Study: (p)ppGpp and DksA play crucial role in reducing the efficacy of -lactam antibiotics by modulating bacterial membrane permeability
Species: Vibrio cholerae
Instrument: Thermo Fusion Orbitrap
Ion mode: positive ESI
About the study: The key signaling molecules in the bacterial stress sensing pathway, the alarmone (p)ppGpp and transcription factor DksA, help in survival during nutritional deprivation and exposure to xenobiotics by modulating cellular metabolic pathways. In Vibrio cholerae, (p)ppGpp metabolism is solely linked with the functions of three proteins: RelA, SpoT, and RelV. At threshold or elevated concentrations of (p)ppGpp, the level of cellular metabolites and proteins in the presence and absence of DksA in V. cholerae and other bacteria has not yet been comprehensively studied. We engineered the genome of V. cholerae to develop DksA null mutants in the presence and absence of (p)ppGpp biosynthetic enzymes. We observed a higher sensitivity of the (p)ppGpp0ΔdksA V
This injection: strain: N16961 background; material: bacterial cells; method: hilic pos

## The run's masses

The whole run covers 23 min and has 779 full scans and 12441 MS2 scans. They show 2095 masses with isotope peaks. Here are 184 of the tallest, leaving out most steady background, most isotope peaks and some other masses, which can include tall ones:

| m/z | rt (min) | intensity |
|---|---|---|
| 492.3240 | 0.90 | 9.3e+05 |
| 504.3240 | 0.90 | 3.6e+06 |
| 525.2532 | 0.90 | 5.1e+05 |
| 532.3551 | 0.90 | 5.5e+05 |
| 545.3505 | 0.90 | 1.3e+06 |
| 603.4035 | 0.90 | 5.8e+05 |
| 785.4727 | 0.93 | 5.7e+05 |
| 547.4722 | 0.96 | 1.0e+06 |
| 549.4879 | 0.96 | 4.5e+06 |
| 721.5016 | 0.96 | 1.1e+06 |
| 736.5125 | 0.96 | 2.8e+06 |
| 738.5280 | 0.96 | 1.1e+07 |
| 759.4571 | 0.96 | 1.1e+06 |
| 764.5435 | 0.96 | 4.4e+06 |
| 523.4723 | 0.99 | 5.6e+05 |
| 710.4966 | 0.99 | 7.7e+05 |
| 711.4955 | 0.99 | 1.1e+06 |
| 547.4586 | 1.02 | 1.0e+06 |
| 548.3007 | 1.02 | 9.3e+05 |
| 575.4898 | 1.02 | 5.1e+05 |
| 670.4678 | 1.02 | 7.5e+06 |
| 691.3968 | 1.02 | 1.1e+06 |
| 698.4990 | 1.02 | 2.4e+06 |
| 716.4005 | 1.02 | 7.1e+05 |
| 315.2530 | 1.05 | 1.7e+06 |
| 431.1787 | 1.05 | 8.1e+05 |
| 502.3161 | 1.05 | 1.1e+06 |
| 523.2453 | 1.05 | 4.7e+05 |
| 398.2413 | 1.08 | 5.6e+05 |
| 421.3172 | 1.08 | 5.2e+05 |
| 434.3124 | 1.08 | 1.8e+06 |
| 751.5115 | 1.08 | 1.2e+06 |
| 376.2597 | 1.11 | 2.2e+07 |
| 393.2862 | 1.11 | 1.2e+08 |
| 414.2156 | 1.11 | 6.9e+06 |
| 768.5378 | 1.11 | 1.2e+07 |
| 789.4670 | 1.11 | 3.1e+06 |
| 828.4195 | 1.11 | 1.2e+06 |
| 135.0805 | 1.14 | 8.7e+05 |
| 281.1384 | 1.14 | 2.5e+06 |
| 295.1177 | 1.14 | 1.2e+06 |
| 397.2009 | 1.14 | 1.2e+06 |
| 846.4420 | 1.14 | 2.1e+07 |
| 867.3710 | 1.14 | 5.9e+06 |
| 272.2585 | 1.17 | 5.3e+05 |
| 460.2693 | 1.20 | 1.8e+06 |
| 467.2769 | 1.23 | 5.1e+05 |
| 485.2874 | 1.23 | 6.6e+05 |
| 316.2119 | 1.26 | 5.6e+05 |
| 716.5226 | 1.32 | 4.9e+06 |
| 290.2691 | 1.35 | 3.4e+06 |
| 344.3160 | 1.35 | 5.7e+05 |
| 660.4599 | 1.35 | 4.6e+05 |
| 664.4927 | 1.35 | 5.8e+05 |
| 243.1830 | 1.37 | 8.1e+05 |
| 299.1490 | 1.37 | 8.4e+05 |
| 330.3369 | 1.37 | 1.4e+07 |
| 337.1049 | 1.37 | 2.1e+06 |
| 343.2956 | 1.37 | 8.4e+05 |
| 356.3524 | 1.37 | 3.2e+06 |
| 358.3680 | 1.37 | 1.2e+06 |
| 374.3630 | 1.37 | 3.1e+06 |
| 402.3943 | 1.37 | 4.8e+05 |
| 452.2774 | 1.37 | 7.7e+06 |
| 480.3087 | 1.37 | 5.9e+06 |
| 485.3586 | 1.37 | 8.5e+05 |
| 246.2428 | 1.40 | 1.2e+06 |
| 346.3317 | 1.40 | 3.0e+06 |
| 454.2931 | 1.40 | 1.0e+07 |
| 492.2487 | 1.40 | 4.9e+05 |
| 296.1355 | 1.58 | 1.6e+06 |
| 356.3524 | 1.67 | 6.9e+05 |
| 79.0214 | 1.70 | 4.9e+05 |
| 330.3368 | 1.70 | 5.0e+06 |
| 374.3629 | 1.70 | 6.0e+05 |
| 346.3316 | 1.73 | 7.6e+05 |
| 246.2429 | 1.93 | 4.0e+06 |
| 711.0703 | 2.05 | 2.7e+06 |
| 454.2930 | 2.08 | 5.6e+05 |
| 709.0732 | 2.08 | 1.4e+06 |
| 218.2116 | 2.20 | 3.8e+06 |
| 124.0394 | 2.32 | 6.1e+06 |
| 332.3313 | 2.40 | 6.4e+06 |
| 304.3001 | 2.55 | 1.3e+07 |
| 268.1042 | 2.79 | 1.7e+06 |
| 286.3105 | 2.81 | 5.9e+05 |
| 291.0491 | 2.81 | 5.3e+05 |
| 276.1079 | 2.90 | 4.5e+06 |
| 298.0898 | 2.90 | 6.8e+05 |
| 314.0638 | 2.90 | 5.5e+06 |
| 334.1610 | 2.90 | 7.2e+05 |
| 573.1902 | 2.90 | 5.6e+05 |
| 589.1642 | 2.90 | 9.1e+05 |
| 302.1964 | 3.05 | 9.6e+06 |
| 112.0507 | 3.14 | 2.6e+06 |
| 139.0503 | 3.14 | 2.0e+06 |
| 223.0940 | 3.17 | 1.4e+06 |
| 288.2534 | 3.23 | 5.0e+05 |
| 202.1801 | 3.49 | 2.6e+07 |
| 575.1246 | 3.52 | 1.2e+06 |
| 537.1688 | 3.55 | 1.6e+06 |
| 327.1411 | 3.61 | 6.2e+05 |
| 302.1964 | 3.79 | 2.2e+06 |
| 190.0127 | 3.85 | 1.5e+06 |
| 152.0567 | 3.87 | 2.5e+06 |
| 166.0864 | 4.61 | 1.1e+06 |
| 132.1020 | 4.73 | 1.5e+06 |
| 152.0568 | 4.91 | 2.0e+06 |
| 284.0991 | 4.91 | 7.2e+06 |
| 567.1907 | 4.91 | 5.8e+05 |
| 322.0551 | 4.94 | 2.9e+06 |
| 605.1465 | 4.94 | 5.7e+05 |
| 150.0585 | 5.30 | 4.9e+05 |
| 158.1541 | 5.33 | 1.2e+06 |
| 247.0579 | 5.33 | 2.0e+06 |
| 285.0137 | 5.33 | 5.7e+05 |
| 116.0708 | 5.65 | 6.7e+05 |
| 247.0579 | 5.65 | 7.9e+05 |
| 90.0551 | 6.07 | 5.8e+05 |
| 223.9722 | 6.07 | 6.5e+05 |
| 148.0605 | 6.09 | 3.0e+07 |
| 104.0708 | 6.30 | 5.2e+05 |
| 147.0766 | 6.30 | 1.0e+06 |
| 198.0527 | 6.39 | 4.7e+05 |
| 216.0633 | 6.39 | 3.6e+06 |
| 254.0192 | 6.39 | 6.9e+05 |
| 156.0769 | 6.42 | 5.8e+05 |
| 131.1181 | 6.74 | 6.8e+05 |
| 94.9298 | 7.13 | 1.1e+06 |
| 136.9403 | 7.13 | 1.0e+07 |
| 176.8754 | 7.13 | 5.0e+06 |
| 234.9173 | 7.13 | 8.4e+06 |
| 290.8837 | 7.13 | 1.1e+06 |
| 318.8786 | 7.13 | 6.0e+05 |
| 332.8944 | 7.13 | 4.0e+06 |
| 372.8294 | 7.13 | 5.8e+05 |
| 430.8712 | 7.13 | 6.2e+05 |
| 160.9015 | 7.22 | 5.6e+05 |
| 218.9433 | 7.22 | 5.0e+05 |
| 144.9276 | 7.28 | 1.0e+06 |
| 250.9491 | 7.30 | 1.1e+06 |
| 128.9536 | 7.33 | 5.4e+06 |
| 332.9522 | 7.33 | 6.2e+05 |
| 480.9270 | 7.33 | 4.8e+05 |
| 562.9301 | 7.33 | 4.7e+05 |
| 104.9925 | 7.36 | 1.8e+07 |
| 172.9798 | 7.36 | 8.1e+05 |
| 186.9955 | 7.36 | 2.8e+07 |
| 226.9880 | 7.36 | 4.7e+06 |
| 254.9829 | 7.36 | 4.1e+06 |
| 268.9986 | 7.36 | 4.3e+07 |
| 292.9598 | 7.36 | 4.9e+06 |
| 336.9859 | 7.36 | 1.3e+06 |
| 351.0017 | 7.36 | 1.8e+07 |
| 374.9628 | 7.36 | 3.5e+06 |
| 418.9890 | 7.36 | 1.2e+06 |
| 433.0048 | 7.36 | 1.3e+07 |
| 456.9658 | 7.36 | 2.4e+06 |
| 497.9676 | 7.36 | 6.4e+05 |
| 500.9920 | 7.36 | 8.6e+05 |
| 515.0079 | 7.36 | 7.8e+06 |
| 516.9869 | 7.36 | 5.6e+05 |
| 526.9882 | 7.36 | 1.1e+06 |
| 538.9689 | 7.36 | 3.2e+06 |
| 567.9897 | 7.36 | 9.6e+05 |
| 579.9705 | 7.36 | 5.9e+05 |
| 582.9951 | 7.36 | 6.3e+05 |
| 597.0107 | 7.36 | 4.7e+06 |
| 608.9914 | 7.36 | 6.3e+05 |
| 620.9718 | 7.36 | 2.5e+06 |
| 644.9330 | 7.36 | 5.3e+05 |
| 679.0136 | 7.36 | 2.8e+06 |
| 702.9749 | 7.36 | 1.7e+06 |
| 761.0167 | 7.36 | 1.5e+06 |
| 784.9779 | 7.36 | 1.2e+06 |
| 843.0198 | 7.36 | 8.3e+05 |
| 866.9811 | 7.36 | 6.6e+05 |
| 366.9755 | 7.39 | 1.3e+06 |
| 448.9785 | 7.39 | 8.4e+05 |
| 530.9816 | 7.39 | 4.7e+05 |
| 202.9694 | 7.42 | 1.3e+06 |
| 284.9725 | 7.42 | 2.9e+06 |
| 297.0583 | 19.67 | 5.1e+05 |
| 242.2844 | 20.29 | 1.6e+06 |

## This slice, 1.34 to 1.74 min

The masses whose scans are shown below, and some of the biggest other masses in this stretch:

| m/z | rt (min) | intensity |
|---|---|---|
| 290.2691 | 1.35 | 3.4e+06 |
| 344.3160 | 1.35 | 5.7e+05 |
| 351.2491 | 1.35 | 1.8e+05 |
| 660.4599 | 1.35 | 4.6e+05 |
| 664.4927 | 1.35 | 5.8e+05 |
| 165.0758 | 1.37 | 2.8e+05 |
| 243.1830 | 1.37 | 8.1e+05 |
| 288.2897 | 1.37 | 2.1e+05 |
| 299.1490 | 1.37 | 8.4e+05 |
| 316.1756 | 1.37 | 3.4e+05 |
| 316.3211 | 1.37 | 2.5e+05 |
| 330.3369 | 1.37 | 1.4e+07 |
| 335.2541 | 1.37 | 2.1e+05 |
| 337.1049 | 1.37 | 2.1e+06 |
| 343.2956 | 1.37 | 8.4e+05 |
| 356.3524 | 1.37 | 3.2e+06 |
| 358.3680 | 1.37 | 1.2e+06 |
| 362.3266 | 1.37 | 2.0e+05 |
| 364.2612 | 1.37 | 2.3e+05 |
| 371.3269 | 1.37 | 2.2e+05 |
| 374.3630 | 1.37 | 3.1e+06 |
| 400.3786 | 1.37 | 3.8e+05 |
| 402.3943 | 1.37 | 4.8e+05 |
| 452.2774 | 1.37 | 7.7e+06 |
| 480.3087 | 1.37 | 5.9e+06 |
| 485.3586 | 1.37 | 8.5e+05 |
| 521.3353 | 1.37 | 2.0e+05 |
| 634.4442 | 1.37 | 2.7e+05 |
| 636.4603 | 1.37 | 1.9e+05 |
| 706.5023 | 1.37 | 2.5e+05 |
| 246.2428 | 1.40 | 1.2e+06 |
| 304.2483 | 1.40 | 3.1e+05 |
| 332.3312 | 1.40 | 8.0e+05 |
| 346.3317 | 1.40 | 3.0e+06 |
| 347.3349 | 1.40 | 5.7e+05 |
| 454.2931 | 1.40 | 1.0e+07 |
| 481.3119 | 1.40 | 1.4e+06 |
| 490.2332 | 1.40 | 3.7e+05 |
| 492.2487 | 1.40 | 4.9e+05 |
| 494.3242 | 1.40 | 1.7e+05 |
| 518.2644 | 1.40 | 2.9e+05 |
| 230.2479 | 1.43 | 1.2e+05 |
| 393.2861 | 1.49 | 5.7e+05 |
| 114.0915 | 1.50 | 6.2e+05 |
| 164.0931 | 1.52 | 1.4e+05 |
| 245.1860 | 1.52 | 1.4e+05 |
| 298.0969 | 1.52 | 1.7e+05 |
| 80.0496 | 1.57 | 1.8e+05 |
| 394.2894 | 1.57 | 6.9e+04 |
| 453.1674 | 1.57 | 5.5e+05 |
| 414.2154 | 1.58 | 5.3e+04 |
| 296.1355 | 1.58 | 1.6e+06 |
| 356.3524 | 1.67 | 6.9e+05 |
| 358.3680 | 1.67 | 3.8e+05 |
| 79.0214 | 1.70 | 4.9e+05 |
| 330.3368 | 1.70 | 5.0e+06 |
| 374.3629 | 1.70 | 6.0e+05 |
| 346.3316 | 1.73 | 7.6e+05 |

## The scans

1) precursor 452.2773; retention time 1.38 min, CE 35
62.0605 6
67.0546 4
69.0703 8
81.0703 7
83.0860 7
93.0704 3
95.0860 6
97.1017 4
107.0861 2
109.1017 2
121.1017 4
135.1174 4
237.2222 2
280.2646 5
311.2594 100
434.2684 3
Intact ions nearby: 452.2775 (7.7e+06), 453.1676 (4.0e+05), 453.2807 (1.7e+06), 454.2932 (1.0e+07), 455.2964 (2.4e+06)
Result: LPE 16:1, C21H42NO7P, [M+H]+; lysophosphatidylethanolamine by its class-specific fragments.
Peaks:
- 62.0605 = C2H8NO+
- 67.0546 = C5H7+
- 69.0703 = C5H9+
- 81.0703 = C6H9+
- 83.0860 = C6H11+
- 95.0860 = C7H11+
- 97.1017 = C7H13+
- 121.1017 = C9H13+
- 280.2646 = C18H34NO+
- 311.2594 = C19H35O3+

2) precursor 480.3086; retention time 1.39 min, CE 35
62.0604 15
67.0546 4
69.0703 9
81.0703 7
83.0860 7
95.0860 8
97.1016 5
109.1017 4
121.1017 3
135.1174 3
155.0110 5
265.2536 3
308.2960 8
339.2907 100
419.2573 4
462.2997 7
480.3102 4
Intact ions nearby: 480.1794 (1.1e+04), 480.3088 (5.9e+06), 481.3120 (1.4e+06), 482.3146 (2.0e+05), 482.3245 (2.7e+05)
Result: Fragments are those of a lysophosphatidylethanolamine. Mass fits LPE 18:1, C23H46NO7P, as [M+H]+.
Peaks:
- 62.0604 = C2H8NO+
- 67.0546 = C5H7+
- 69.0703 = C5H9+
- 81.0703 = C6H9+
- 83.0860 = C6H11+
- 95.0860 = C7H11+
- 97.1016 = C7H13+
- 155.0110 = C3H8O5P+
- 308.2960 = C20H38NO+
- 339.2907 = C21H39O3+
- 462.2997 = C23H45NO6P+ (H2O lost)
- 480.3102 = C23H47NO7P+ precursor

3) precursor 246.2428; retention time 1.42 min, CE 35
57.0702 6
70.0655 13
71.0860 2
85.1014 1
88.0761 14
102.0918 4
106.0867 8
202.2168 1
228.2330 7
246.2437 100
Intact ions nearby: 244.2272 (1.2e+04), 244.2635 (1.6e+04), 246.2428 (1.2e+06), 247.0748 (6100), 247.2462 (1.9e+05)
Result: The ion is C14H32NO2+. (p = 1.00).
Peaks:
- 57.0702 = C4H9+
- 71.0860 = C5H11+
- 85.1014 = C6H13+
- 202.2168 = C12H28NO+ (C2H4O lost)
- 228.2330 = C14H30NO+ (H2O lost)
- 246.2437 = C14H32NO2+ precursor

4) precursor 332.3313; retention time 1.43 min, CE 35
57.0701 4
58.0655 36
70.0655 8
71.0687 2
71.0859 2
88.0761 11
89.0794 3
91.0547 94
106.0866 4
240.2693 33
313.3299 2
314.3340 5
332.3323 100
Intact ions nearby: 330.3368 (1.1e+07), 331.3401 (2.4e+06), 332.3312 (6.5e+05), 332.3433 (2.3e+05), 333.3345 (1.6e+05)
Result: [M]+ of C23H42N: Benzyl-dimethyl-tetradecylammonium, CCCCCCCCCCCCCC[N+](C)(C)Cc1ccccc1, or an isomer much like it. (p = 0.93). Class: Benzene and substituted derivatives.
Peaks:
- 57.0701 = C4H9+
- 58.0655 = C3H8N+
- 70.0655 = C4H8N+
- 91.0547 = C7H7+
- 240.2693 = C16H34N+ (C7H8 lost)
- 332.3323 = C23H42N+ precursor

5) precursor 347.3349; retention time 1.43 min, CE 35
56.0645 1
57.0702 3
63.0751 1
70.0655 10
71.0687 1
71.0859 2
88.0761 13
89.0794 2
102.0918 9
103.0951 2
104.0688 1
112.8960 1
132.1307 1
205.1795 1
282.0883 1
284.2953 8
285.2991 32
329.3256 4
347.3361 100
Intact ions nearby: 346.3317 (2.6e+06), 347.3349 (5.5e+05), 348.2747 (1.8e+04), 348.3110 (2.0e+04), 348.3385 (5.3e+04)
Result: The ion is C20H44NO3+. (p = 0.97) Class: Organonitrogen compounds. The selected precursor is its M+1 isotope peak.

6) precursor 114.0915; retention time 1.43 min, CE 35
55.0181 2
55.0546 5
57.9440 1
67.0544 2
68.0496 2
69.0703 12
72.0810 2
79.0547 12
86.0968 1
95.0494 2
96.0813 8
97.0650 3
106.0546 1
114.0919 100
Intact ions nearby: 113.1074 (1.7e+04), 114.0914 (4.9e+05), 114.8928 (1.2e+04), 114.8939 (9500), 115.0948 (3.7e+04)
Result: The ion is C6H12NO+. (p = 1.00).
Peaks:
- 55.0181 = C3H3O+ (C3H9N lost)
- 55.0546 = C4H7+ (C2H5NO lost)
- 67.0544 = C5H7+ (CH5NO lost)
- 68.0496 = C4H6N+ (C2H6O lost)
- 69.0703 = C5H9+ (CH3NO lost)
- 72.0810 = C4H10N+ (C2H2O lost)
- 79.0547 = C6H7+ (H2O + NH3 lost)
- 86.0968 = C5H12N+ (CO lost)
- 96.0813 = C6H10N+ (H2O lost)
- 97.0650 = C6H9O+ (NH3 lost)
- 114.0919 = C6H12NO+ precursor

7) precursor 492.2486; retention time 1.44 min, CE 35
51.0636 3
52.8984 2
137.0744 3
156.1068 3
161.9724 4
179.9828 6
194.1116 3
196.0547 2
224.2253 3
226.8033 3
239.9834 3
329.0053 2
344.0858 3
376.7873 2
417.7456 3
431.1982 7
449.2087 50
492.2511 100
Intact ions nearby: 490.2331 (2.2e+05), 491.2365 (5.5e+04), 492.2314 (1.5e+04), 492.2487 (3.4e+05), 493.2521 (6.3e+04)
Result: Probably LPE 16:0, C21H44NO7P, as [M+K]+. This ion alone may not settle the call. (p = 0.77).
Peaks:
- 161.9724 = C2H6KNO3P+
- 179.9828 = C2H8KNO4P+
- 239.9834 = C7H8KNO4P+
- 431.1982 = C19H37KO6P+ (C2H7NO lost)
- 449.2087 = C19H39KO7P+ (C2H5N lost)
- 492.2511 = C21H44KNO7P+ precursor

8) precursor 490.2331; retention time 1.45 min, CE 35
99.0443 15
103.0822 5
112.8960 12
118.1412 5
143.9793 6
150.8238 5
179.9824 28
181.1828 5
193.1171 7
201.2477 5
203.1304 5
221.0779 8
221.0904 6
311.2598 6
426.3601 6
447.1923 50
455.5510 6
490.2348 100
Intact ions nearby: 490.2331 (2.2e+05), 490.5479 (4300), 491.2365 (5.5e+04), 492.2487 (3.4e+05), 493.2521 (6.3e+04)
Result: Appears at about the same time as scan 1, and together they fit one molecule, C21H42NO7P, as [M+H]+ there and [M+K]+ here. A weak lead: LPE 16:1, C21H42NO7P, [M+K]+. This ion alone may not settle the call. (p = 0.53).
Peaks:
- 99.0443 = C5H7O2+
- 179.9824 = C2H8KNO4P+
- 203.1304 = C13H17NO+•
- 311.2598 = C19H35O3+
- 447.1923 = C19H37KO7P+ (C2H5N lost)
- 490.2348 = C21H42KNO7P+ precursor

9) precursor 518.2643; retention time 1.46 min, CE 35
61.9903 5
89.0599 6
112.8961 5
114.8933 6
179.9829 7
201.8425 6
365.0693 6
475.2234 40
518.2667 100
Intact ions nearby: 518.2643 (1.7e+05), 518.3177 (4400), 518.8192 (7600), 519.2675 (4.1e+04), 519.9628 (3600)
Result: Elutes with scan 2, and the two masses fit one molecule, C23H46NO7P, as [M+H]+ there and [M+K]+ here. Probably LPE 18:1, C23H46NO7P, as [M+K]+. This ion alone may not settle the call. (p = 0.71).
Peaks:
- 89.0599 = C4H9O2+
- 179.9829 = C2H8KNO4P+
- 475.2234 = C21H41KO7P+ (C2H5N lost)
- 518.2667 = C23H46KNO7P+ precursor

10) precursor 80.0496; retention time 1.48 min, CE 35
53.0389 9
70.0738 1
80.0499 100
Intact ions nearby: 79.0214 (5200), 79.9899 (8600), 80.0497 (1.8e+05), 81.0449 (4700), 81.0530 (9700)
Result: The ion is C5H6N+. This scan alone may not settle the call. (p = 0.98).
Peaks:
- 53.0389 = C4H5+ (HCN lost)
- 80.0499 = C5H6N+ precursor

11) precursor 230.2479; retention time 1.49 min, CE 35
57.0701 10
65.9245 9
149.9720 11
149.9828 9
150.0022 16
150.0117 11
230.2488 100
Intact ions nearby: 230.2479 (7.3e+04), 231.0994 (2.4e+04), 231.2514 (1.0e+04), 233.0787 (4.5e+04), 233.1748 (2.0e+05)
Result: Tentative composition C14H32NO+.

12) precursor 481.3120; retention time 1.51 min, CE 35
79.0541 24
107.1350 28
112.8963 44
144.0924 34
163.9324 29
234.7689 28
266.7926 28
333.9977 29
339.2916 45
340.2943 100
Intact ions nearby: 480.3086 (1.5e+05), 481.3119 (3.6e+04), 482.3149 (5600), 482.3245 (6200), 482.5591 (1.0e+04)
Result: The ion is C23H47NO7P+. The selected precursor is its M+1 isotope peak.

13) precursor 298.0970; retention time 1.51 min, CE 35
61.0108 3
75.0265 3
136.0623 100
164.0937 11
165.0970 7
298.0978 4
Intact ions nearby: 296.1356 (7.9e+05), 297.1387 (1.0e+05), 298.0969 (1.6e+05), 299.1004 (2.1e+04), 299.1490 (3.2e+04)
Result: [M+H]+, C11H15N5O3S, CSCC1OC(n2cnc3c(N)ncnc32)C(O)C1O, 5'-methylthioadenosine [level 2]. Compound class: Nucleosides, nucleotides, and analogues / 5-deoxyribonucleosides.
Peaks:
- 61.0108 = C2H5S+
- 75.0265 = C3H7S+
- 136.0623 = C5H6N5+ protonated adenine
- 298.0978 = C11H16N5O3S+ precursor

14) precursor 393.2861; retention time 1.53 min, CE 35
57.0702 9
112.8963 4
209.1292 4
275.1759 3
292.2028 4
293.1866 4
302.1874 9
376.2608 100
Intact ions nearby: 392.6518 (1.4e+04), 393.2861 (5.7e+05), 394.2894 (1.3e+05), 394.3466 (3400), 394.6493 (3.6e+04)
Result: [M+NH4]+ of C21H33N3O3; a weak lead is CC(C)(C)C(=O)Nc1cc(NC(=O)C(C)(C)C)cc(NC(=O)C(C)(C)C)c1 or something close to it. (p = 0.51). Class: Benzene and substituted derivatives.
Peaks:
- 57.0702 = C4H9+
- 209.1292 = C11H17N2O2+
- 293.1866 = C16H25N2O3+
- 376.2608 = C21H34N3O3+ (NH3 lost)
Candidates for C21H33N3O3 [M+NH4]+, with the chance of each:
- CC(C)(C)C(=O)Nc1cc(NC(=O)C(C)(C)C)cc(NC(=O)C(C)(C)C)c1 (36%)
- none of these (64%)

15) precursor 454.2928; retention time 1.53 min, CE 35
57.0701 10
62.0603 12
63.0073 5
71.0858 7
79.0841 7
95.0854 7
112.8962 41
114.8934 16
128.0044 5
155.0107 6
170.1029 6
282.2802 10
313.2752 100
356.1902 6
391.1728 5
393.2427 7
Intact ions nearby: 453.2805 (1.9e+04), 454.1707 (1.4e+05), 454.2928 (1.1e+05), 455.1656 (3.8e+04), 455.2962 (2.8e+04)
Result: Comes out with scan 7, and the two masses fit one molecule, C21H44NO7P, as [M+K]+ there and [M+H]+ here. Probably PE O-16:0, C21H44NO7P, as [M+H]+. (p = 0.79) The spectrum may be mixed.
Peaks:
- 57.0701 = C4H9+
- 62.0603 = C2H8NO+
- 63.0073 = CH3O3+
- 71.0858 = C5H11+
- 95.0854 = C7H11+
- 155.0107 = C3H8O5P+
- 282.2802 = C18H36NO+
- 313.2752 = C19H37O3+
- 393.2427 = C19H38O6P+ (C2H7NO lost)

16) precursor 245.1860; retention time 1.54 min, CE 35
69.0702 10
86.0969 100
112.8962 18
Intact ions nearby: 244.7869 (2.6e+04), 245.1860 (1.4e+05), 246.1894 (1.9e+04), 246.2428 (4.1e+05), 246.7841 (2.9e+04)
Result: Likely formula C12H24N2O3 ([M+H]+, ion C12H25N2O3+). (p = 0.94). Class: Carboxylic acids and derivatives.
Peaks:
- 69.0702 = C5H9+
- 86.0969 = C5H12N+

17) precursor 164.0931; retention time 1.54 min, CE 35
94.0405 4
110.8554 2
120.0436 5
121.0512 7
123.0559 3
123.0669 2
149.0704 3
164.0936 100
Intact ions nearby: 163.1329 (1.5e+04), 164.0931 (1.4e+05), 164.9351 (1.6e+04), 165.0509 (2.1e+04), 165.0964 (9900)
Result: Elutes with scan 13, which has this ion among its fragments, so it may be a piece formed before the scan. From this scan alone: The ion is C7H10N5+. (p = 1.00). Class: Imidazopyrimidines.
Peaks:
- 94.0405 = C4H4N3+ (C3H6N2 lost)
- 120.0436 = C5H4N4+•
- 121.0512 = C5H5N4+ (C2H5N lost)
- 123.0669 = C5H7N4+ (C2H3N lost)
- 149.0704 = C6H7N5+•
- 164.0936 = C7H10N5+ precursor

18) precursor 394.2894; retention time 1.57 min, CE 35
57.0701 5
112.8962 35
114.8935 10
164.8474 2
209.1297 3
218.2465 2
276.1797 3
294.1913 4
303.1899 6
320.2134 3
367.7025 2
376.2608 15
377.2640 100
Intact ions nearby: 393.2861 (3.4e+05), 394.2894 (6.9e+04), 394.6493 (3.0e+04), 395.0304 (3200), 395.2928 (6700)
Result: Tentative composition C21H37N4O3+. The selected precursor is its M+1 isotope peak.

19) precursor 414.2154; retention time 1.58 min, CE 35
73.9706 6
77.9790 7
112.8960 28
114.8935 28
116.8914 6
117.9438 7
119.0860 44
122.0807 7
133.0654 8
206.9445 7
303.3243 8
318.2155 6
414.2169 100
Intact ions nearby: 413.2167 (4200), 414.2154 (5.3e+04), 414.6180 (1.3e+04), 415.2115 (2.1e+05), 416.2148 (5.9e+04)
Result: Tentative composition C21H33KN3O3+. This ion alone may not settle the call.

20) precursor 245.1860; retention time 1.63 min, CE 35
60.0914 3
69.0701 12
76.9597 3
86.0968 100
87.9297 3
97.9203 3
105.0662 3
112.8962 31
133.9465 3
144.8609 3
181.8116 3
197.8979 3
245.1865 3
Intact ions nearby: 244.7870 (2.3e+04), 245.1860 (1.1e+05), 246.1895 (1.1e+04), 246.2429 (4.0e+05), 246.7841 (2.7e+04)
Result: Likely formula C12H24N2O3 ([M+H]+, ion C12H25N2O3+). (p = 0.72). Class: Carboxylic acids and derivatives.
Peaks:
- 69.0701 = C5H9+
- 86.0968 = C5H12N+
- 245.1865 = C12H25N2O3+ precursor
Candidates for C12H24N2O3 [M+H]+, with the chance of each:
- Isoleucylisoleucine, CCC(C)C(N)C(=O)NC(C(=O)O)C(C)CC (8%)
- H-Leu-Ile-OH, CCC(C)C(NC(=O)C(N)CC(C)C)C(=O)O (7%)
- Leucylleucine, CC(C)CC(N)C(=O)NC(CC(C)C)C(=O)O (5%)
- H-Ile-Leu-OH, CCC(C)C(N)C(=O)NC(CC(C)C)C(=O)O (5%)
- none of these (75%)

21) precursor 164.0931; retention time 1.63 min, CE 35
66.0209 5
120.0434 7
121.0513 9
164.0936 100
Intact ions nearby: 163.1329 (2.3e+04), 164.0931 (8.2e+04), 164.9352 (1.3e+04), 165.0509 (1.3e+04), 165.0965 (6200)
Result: Elutes with scan 13, which has this ion among its fragments, so it may be a piece broken off in the ion source. Without that clue: [M+H]+ of C7H9N5; a weak lead is 6-dimethylaminopurine, CN(C)c1ncnc2nc[nH]c12 or something close to it. (p = 0.53).
Peaks:
- 66.0209 = C3H2N2+•
- 120.0434 = C5H4N4+•
- 121.0513 = C5H5N4+ (C2H5N lost)
- 164.0936 = C7H10N5+ precursor
Candidates for C7H9N5 [M+H]+, with the chance of each:
- 6-dimethylaminopurine, CN(C)c1ncnc2nc[nH]c12 (49%)
- N,N-dimethylpurin-4-amine, CN(C)C12N=CN=CC1=NC=N2 (3%)
- none of these (48%)

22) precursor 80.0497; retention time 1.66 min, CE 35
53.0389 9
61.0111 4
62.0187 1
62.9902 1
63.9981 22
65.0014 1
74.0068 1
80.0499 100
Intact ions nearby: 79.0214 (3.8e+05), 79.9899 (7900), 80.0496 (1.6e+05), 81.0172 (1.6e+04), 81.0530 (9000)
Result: Tentative composition C5H6N+.

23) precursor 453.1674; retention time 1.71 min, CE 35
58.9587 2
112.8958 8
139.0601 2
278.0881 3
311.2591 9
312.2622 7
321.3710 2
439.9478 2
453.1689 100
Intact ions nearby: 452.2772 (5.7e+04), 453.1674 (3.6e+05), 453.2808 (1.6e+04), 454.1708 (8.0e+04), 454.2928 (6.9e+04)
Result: Tentative composition C24H30KO6+. This ion alone may not settle the call.

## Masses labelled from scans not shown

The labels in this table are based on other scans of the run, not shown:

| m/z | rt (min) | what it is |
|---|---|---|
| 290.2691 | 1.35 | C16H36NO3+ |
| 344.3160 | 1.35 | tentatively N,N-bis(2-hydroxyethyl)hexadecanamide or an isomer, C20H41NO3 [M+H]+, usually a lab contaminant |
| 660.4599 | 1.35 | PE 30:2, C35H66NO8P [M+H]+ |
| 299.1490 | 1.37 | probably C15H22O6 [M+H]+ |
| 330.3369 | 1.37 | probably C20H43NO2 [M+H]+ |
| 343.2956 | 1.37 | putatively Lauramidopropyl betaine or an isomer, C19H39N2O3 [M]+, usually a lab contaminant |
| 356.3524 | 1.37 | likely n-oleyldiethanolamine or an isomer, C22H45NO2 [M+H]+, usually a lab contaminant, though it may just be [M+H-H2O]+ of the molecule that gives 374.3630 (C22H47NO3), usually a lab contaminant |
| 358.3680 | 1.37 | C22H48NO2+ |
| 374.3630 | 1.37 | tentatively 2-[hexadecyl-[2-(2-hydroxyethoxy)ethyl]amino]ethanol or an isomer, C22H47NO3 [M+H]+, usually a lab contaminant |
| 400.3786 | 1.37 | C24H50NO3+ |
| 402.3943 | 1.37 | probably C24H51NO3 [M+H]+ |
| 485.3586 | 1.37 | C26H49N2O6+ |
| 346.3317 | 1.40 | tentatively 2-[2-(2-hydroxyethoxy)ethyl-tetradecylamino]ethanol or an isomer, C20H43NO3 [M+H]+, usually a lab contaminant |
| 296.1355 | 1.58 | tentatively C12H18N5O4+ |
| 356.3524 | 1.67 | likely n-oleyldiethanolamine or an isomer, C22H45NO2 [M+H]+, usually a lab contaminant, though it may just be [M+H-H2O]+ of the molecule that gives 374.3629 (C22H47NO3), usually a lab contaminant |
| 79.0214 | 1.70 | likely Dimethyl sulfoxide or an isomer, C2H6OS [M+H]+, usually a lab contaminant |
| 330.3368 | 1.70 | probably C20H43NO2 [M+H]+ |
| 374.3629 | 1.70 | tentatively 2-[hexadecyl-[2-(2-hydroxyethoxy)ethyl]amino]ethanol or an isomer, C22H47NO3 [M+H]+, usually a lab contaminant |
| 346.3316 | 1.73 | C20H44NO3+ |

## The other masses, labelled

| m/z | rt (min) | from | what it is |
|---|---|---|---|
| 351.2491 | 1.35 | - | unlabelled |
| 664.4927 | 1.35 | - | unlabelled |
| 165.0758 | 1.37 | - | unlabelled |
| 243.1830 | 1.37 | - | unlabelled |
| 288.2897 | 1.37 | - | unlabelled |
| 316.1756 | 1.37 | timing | probably [M+NH4]+ of the molecule that gives 299.1490 (C15H22O6) |
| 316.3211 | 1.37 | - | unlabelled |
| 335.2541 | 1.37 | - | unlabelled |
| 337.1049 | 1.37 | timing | probably [M+K]+ of the molecule that gives 299.1490 (C15H22O6) |
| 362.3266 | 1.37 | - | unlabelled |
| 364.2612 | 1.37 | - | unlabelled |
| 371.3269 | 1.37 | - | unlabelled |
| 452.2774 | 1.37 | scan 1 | LPE 16:1, C21H42NO7P [M+H]+ |
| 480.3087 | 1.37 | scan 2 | LPE 18:1, C23H46NO7P [M+H]+ |
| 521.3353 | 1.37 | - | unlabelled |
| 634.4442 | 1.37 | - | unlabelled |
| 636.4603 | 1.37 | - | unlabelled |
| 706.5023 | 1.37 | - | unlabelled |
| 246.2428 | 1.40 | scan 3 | C14H32NO2+ |
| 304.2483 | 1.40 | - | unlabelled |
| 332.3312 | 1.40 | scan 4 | Benzyl-dimethyl-tetradecylammonium or an isomer, C23H42N [M]+, usually a lab contaminant |
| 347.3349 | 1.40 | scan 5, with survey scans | probably an isotope peak of 346.3317 |
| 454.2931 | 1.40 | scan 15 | likely PE O-16:0, C21H44NO7P [M+H]+ (the spectrum may be mixed) |
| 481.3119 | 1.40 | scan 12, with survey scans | probably an isotope peak of 480.3087 |
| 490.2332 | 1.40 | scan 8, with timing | probably [M+K]+ of the molecule that gives 452.2774 (LPE 16:1) |
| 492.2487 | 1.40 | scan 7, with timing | probably [M+K]+ of the molecule that gives 454.2931 (likely PE O-16:0) |
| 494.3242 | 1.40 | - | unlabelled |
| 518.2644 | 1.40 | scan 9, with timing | probably [M+K]+ of the molecule that gives 480.3087 (LPE 18:1) |
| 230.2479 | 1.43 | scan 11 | tentatively C14H32NO+ |
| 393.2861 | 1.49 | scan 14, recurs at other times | tentatively CC(C)(C)C(=O)Nc1cc(NC(=O)C(C)(C)C)cc(NC(=O)C(C)(C)C)c1 or an isomer, C21H33N3O3 [M+NH4]+, usually a lab contaminant (perhaps background, or a peak's tail) |
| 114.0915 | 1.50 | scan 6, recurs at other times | C6H12NO+ (perhaps background, or a peak's tail) |
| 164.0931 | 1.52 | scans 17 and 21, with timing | tentatively 6-dimethylaminopurine or an isomer, C7H9N5 [M+H]+, though it may just be an in-source fragment of the molecule that gives 298.0969 (putatively 5'-methylthioadenosine) |
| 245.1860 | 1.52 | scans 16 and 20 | probably C12H24N2O3 [M+H]+ |
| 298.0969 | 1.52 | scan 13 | putatively 5'-methylthioadenosine, C11H15N5O3S [M+H]+ |
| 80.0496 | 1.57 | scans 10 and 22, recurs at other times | probably C5H6N+ (perhaps background, or a peak's tail) |
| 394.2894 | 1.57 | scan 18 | perhaps an isotope peak of C21H37N4O3+ |
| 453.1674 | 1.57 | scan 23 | tentatively C24H30KO6+ |
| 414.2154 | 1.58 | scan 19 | tentatively C21H33KN3O3+ |
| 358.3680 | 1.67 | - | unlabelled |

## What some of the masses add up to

- At 1.37 min, 2 masses probably come from one molecule, LPE 16:1 (C21H42NO7P): 452.2774 [M+H]+ and 490.2332 [M+K]+.
- At 1.37 min, 2 masses probably come from one molecule, LPE 18:1 (C23H46NO7P): 480.3087 [M+H]+ and 518.2644 [M+K]+.
- At 1.37 min, 3 masses probably come from one molecule, C15H22O6: 299.1490 [M+H]+, 316.1756 [M+NH4]+ and 337.1049 [M+K]+.
- At 1.40 min, 2 masses probably come from one molecule, likely PE O-16:0 (C21H44NO7P): 454.2931 [M+H]+ and 492.2487 [M+K]+.